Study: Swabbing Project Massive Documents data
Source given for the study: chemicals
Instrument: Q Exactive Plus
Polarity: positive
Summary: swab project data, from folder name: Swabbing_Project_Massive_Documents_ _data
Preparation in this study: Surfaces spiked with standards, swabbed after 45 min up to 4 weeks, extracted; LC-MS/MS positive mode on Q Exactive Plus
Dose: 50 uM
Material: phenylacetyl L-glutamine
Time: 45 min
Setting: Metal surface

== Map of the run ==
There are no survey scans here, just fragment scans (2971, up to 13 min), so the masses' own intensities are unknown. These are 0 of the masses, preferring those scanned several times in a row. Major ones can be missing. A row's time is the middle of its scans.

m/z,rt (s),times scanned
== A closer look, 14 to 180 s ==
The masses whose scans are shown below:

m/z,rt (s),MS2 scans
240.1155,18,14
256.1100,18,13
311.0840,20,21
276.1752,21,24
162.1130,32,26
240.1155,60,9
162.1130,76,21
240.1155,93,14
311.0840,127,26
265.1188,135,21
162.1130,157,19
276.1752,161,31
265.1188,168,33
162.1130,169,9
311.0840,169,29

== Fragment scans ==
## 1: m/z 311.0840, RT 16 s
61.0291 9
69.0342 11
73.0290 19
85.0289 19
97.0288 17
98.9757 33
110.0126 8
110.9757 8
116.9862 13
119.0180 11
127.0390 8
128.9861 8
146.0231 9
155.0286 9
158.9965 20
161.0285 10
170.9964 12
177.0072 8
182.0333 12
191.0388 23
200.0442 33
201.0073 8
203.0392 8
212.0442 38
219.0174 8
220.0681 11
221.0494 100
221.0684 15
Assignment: Probably not a sample metabolite as such: calcium adduct ion, CaC10H23O6S+. Estimated probability 0.70.

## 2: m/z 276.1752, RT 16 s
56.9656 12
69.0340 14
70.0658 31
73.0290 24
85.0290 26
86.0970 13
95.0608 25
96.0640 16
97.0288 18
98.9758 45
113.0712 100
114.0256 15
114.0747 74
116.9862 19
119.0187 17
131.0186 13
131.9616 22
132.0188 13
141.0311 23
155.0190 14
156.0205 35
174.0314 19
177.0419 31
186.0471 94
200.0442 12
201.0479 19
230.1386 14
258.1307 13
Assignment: Reads as inorganic or metal-containing ion. A better scan would help confirm this. Estimated probability 0.78.

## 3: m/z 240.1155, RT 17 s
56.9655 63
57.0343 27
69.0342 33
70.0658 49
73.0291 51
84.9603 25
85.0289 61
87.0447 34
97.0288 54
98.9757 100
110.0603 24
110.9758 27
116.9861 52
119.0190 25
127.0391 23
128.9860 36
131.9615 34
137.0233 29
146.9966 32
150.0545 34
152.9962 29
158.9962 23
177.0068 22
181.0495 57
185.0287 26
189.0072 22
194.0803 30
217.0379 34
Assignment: Probably not a sample metabolite as such: calcium adduct ion, CaC10H20N2O2+. Estimated probability 0.69.

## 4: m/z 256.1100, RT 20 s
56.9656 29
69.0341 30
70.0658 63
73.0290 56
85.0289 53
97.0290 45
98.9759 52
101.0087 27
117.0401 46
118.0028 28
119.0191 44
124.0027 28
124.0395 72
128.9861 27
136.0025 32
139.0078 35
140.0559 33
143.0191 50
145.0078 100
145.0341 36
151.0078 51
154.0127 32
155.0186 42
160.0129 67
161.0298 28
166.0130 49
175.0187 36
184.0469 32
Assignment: Reads as inorganic or metal-containing ion. A better scan would help confirm this. Estimated probability 0.78.

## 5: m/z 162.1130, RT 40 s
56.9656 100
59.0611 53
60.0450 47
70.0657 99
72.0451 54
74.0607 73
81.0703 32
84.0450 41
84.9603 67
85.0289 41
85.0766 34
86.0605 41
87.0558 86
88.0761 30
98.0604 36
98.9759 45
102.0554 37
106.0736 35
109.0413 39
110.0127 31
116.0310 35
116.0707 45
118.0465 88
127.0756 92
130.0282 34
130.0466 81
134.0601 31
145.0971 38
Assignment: Best ion formula, uncertain: C7H16NO3+.

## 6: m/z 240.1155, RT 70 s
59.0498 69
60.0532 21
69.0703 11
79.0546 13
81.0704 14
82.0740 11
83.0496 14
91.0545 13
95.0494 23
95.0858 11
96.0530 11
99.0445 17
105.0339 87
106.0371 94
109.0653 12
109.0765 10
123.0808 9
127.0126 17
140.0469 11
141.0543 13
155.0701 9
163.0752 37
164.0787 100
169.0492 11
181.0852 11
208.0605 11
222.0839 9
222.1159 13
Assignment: By mass alone: 109.0765 C6H9N2+, 95.0858 C7H11+, 91.0545 C7H7+, 81.0704 C6H9+, 79.0546 C6H7+, 69.0703 C5H9+, 59.0498 C3H7O+. No formula scored well. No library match.

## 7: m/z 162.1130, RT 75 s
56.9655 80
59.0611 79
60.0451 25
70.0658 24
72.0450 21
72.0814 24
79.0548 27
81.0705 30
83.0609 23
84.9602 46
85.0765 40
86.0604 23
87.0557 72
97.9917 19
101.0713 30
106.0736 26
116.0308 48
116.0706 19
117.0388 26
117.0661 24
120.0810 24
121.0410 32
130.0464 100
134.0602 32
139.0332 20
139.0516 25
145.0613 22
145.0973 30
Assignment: Best ion formula, uncertain: C7H16NO3+. Some main peaks are unassigned, so the spectrum may be mixed.

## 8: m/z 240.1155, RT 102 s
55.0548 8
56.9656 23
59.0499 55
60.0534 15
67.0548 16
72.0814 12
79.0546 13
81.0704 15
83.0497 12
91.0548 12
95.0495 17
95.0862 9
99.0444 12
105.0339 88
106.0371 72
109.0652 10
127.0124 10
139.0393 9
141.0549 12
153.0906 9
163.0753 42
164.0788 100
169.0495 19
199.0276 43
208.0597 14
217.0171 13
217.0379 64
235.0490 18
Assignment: By mass alone: 95.0862 C7H11+, 91.0548 C7H7+, 81.0704 C6H9+, 79.0546 C6H7+, 72.0814 C4H10N+, 67.0548 C5H7+, 59.0499 C3H7O+, 55.0548 C4H7+. No formula scored well. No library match.

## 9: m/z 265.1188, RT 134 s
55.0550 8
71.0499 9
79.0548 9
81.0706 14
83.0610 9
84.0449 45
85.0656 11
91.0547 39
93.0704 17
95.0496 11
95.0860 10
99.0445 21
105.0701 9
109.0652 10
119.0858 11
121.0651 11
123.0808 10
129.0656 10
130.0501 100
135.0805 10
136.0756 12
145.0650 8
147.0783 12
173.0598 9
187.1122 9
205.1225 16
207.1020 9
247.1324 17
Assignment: Likely Phenylacetylglutamine, NC(=O)CCC(NC(=O)Cc1ccccc1)C(=O)O (C13H16N2O4, [M+H]+). Estimated probability 0.79. Likely class: Carboxylic acids and derivatives.
Fragment ions: 207.1020 = C12H15O3+; 173.0598 = C11H9O2+; 145.0650 = C10H9O+; 136.0756 = C8H10NO+ (piece *NC(=O)Cc1ccccc1); 135.0805 = C9H11O+; 130.0501 = C5H8NO3+ (piece *C(CCC(N)=O)C(=O)O); 129.0656 = C5H9N2O2+; 123.0808 = C8H11O+; 121.0651 = C8H9O+ (piece *C(=O)Cc1ccccc1); 119.0858 = C9H11+; 109.0652 = C7H9O+; 105.0701 = C8H9+; 99.0445 = C5H7O2+; 95.0860 = C7H11+; 95.0496 = C6H7O+; 93.0704 = C7H9+ (piece *Cc1ccccc1); 91.0547 = C7H7+ benzyl/tropylium; 85.0656 = C5H9O+; 84.0449 = C4H6NO+; 83.0610 = C4H7N2+; 81.0706 = C6H9+; 79.0548 = C6H7+ (piece *c1ccccc1); 71.0499 = C4H7O+; 55.0550 = C4H7+
Possible structures for C13H16N2O4 [M+H]+ (probability): 0.79 Phenylacetylglutamine, NC(=O)CCC(NC(=O)Cc1ccccc1)C(=O)O; 0.03 NC(=O)CCC(NC(=O)C=CC1C=CC=C1)C(=O)O (in silico); 0.18 not listed

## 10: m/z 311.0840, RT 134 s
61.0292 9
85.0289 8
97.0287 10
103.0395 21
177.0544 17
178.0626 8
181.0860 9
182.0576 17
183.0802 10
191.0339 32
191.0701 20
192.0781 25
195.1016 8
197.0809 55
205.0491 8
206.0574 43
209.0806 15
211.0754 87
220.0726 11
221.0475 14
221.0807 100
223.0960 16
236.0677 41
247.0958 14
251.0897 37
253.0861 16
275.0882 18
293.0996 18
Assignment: Probably not a sample metabolite as such: calcium adduct ion, CaC16H17NO3+. A better scan would help confirm this. Estimated probability 0.72.

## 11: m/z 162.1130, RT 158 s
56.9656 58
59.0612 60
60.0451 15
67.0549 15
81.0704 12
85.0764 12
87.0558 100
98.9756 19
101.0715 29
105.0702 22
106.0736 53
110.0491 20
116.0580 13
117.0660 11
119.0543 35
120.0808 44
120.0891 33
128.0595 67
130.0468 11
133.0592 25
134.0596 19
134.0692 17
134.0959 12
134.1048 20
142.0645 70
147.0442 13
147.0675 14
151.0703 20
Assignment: Ion formula C7H16NO3+; adduct and structure open. A better scan would help confirm this. Some main peaks are unassigned, so the spectrum may be mixed.

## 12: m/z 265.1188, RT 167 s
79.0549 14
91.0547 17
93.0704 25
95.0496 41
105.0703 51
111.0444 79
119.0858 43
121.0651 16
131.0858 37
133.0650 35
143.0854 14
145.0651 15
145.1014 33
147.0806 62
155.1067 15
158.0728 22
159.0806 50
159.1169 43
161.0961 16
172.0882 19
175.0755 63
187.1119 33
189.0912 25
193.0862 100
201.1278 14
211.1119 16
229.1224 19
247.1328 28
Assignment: Likely Phenylacetylglutamine, NC(=O)CCC(NC(=O)Cc1ccccc1)C(=O)O (C13H16N2O4, [M+H]+). Estimated probability 0.72. Likely class: Carboxylic acids and derivatives. A better scan would help confirm this.
Fragment ions: 193.0862 = C11H13O3+; 189.0912 = C12H13O2+; 175.0755 = C11H11O2+; 172.0882 = C12H12O+•; 161.0961 = C11H13O+; 159.1169 = C12H15+; 159.0806 = C11H11O+; 158.0728 = C11H10O+•; 155.1067 = C9H15O2+; 147.0806 = C10H11O+; 145.1014 = C11H13+; 145.0651 = C10H9O+; 143.0854 = C11H11+; 133.0650 = C9H9O+; 131.0858 = C10H11+; 121.0651 = C8H9O+ (piece *C(=O)Cc1ccccc1); 119.0858 = C9H11+; 111.0444 = C6H7O2+; 105.0703 = C8H9+; 95.0496 = C6H7O+; 93.0704 = C7H9+ (piece *Cc1ccccc1); 91.0547 = C7H7+ benzyl/tropylium; 79.0549 = C6H7+ (piece *c1ccccc1)
Possible structures for C13H16N2O4 [M+H]+ (probability): 0.72 Phenylacetylglutamine, NC(=O)CCC(NC(=O)Cc1ccccc1)C(=O)O; 0.28 not listed

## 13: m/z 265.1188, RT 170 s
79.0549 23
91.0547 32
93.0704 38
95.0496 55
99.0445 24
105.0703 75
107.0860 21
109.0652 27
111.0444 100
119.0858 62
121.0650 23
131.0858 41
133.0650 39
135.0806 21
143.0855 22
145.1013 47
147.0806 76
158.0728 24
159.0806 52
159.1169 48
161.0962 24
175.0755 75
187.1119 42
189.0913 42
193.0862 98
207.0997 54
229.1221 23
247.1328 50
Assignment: Likely Phenylacetylglutamine, NC(=O)CCC(NC(=O)Cc1ccccc1)C(=O)O (C13H16N2O4, [M+H]+). Estimated probability 0.72. Likely class: Carboxylic acids and derivatives. A better scan would help confirm this.
Fragment ions: 193.0862 = C11H13O3+; 189.0913 = C12H13O2+; 175.0755 = C11H11O2+; 161.0962 = C11H13O+; 159.1169 = C12H15+; 159.0806 = C11H11O+; 158.0728 = C11H10O+•; 147.0806 = C10H11O+; 145.1013 = C11H13+; 143.0855 = C11H11+; 135.0806 = C9H11O+; 133.0650 = C9H9O+; 131.0858 = C10H11+; 121.0650 = C8H9O+ (piece *C(=O)Cc1ccccc1); 119.0858 = C9H11+; 111.0444 = C6H7O2+; 109.0652 = C7H9O+; 107.0860 = C8H11+; 105.0703 = C8H9+; 99.0445 = C5H7O2+; 95.0496 = C6H7O+; 93.0704 = C7H9+ (piece *Cc1ccccc1); 91.0547 = C7H7+ benzyl/tropylium; 79.0549 = C6H7+ (piece *c1ccccc1)
Possible structures for C13H16N2O4 [M+H]+ (probability): 0.72 Phenylacetylglutamine, NC(=O)CCC(NC(=O)Cc1ccccc1)C(=O)O; 0.28 not listed

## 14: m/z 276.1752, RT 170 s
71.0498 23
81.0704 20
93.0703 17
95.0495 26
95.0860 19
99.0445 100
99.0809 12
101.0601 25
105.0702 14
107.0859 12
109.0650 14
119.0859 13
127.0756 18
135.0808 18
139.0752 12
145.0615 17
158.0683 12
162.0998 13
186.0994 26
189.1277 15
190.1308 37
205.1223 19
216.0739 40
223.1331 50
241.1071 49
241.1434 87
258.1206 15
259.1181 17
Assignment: By mass alone: 119.0859 C9H11+, 105.0702 C8H9+, 95.0860 C7H11+, 93.0703 C7H9+, 81.0704 C6H9+, 71.0498 C4H7O+. No formula scored well. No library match.

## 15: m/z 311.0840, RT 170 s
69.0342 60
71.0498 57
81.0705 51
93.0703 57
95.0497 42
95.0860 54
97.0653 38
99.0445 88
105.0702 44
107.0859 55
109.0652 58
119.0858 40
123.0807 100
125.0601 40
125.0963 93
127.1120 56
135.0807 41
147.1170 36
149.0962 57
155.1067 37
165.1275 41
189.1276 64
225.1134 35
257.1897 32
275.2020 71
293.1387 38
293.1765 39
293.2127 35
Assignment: By mass alone: 119.0858 C9H11+, 107.0859 C8H11+, 105.0702 C8H9+, 95.0860 C7H11+, 93.0703 C7H9+, 81.0705 C6H9+, 71.0498 C4H7O+, 69.0342 C4H5O+. No formula scored well. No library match.

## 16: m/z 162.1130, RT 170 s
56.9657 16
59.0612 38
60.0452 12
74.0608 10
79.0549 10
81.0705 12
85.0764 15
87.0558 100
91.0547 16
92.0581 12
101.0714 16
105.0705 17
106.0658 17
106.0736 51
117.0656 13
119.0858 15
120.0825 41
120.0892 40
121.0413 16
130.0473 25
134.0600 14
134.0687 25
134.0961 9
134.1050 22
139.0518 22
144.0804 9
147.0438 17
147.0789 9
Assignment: By mass alone: 134.0961 C9H12N+, 101.0714 C4H9N2O+, 87.0558 C3H7N2O+, 85.0764 C4H9N2+, 74.0608 C3H8NO+, 60.0452 C2H6NO+. No formula scored well. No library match.

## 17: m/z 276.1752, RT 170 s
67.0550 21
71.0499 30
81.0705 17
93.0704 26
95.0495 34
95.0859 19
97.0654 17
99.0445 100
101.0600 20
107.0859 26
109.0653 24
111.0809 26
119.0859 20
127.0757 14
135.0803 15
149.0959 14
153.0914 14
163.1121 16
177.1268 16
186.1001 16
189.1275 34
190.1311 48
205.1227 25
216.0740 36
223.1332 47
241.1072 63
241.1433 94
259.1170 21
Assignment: By mass alone: 119.0859 C9H11+, 97.0654 C6H9O+, 95.0859 C7H11+, 93.0704 C7H9+, 81.0705 C6H9+, 71.0499 C4H7O+, 67.0550 C5H7+. No formula scored well. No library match.

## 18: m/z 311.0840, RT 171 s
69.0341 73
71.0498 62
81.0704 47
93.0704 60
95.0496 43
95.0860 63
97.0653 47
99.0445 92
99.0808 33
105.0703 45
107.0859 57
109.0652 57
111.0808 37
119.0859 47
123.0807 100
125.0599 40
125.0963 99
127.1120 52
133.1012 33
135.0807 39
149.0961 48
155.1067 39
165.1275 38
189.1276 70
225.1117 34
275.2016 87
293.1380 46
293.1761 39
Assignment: By mass alone: 119.0859 C9H11+, 107.0859 C8H11+, 105.0703 C8H9+, 95.0860 C7H11+, 93.0704 C7H9+, 81.0704 C6H9+, 71.0498 C4H7O+, 69.0341 C4H5O+. Candidate ion formulas, none certain: C18H16O3P+ 0.46; C19H16ClO2+ 0.23. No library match.

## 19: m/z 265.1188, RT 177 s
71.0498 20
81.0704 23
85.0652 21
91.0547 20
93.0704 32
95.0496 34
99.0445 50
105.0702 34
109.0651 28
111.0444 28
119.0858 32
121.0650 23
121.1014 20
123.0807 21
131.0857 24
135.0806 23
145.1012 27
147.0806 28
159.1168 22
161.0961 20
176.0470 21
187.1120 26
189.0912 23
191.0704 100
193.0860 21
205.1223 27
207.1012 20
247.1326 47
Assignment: Likely Phenylacetylglutamine, NC(=O)CCC(NC(=O)Cc1ccccc1)C(=O)O (C13H16N2O4, [M+H]+). Estimated probability 0.75. Likely class: Carboxylic acids and derivatives. A better scan would help confirm this.
Fragment ions: 207.1012 = C12H15O3+; 193.0860 = C11H13O3+; 191.0704 = C11H11O3+; 189.0912 = C12H13O2+; 176.0470 = C10H8O3+•; 161.0961 = C11H13O+; 159.1168 = C12H15+; 147.0806 = C10H11O+; 145.1012 = C11H13+; 135.0806 = C9H11O+; 131.0857 = C10H11+; 123.0807 = C8H11O+; 121.1014 = C9H13+; 121.0650 = C8H9O+ (piece *C(=O)Cc1ccccc1); 119.0858 = C9H11+; 111.0444 = C6H7O2+; 109.0651 = C7H9O+; 105.0702 = C8H9+; 99.0445 = C5H7O2+; 95.0496 = C6H7O+; 93.0704 = C7H9+ (piece *Cc1ccccc1); 91.0547 = C7H7+ benzyl/tropylium; 85.0652 = C5H9O+; 81.0704 = C6H9+; 71.0498 = C4H7O+
Possible structures for C13H16N2O4 [M+H]+ (probability): 0.75 Phenylacetylglutamine, NC(=O)CCC(NC(=O)Cc1ccccc1)C(=O)O; 0.25 not listed

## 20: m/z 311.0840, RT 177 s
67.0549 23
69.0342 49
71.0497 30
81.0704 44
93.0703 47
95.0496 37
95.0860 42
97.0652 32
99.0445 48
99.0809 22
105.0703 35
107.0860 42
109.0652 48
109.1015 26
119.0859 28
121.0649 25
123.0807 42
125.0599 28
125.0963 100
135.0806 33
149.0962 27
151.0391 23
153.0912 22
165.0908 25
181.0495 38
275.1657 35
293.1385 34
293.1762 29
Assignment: By mass alone: 119.0859 C9H11+, 109.1015 C8H13+, 107.0860 C8H11+, 105.0703 C8H9+, 95.0860 C7H11+, 93.0703 C7H9+, 81.0704 C6H9+, 71.0497 C4H7O+, 69.0342 C4H5O+, 67.0549 C5H7+. Candidate ion formulas, none certain: C18H16O3P+ 0.39; C19H16ClO2+ 0.21. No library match.

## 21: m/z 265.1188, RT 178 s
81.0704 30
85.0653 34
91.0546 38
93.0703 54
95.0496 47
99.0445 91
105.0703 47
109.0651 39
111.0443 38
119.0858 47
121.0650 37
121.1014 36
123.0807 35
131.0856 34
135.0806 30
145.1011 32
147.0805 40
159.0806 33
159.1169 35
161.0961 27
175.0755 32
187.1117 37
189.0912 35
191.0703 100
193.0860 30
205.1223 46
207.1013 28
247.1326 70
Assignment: Likely Phenylacetylglutamine, NC(=O)CCC(NC(=O)Cc1ccccc1)C(=O)O (C13H16N2O4, [M+H]+). Estimated probability 0.75. Likely class: Carboxylic acids and derivatives. A better scan would help confirm this.
Fragment ions: 207.1013 = C12H15O3+; 193.0860 = C11H13O3+; 191.0703 = C11H11O3+; 189.0912 = C12H13O2+; 175.0755 = C11H11O2+; 161.0961 = C11H13O+; 159.1169 = C12H15+; 159.0806 = C11H11O+; 147.0805 = C10H11O+; 145.1011 = C11H13+; 135.0806 = C9H11O+; 131.0856 = C10H11+; 123.0807 = C8H11O+; 121.1014 = C9H13+; 121.0650 = C8H9O+ (piece *C(=O)Cc1ccccc1); 119.0858 = C9H11+; 111.0443 = C6H7O2+; 109.0651 = C7H9O+; 105.0703 = C8H9+; 99.0445 = C5H7O2+; 95.0496 = C6H7O+; 93.0703 = C7H9+ (piece *Cc1ccccc1); 91.0546 = C7H7+ benzyl/tropylium; 85.0653 = C5H9O+; 81.0704 = C6H9+
Possible structures for C13H16N2O4 [M+H]+ (probability): 0.75 Phenylacetylglutamine, NC(=O)CCC(NC(=O)Cc1ccccc1)C(=O)O; 0.25 not listed

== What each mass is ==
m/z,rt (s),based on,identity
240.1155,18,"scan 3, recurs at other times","probably a calcium adduct ion (perhaps background, or a peak's tail)"
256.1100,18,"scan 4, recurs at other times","probably an inorganic or metal-containing ion (perhaps background, or a peak's tail)"
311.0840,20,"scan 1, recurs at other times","probably a calcium adduct ion (perhaps background, or a peak's tail)"
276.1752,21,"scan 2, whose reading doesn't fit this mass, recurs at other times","no label (perhaps background, or a peak's tail)"
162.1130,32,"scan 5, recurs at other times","tentatively C7H16NO3+ (perhaps background, or a peak's tail)"
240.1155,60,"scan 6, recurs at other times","no label (perhaps background, or a peak's tail)"
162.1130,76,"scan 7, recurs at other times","tentatively C7H16NO3+ (the spectrum may be mixed) (perhaps background, or a peak's tail)"
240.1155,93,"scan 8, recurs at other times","no label (perhaps background, or a peak's tail)"
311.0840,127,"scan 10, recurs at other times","probably a calcium adduct ion (perhaps background, or a peak's tail)"
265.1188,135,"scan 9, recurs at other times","likely Phenylacetylglutamine, C13H16N2O4 [M+H]+ (perhaps background, or a peak's tail)"
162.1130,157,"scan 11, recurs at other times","probably C7H16NO3+ (the spectrum may be mixed) (perhaps background, or a peak's tail)"
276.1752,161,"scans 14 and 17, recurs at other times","no label (perhaps background, or a peak's tail)"
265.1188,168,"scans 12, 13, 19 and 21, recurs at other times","likely Phenylacetylglutamine, C13H16N2O4 [M+H]+ (perhaps background, or a peak's tail)"
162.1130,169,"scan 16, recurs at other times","no label (perhaps background, or a peak's tail)"
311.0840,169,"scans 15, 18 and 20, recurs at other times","no label (perhaps background, or a peak's tail)"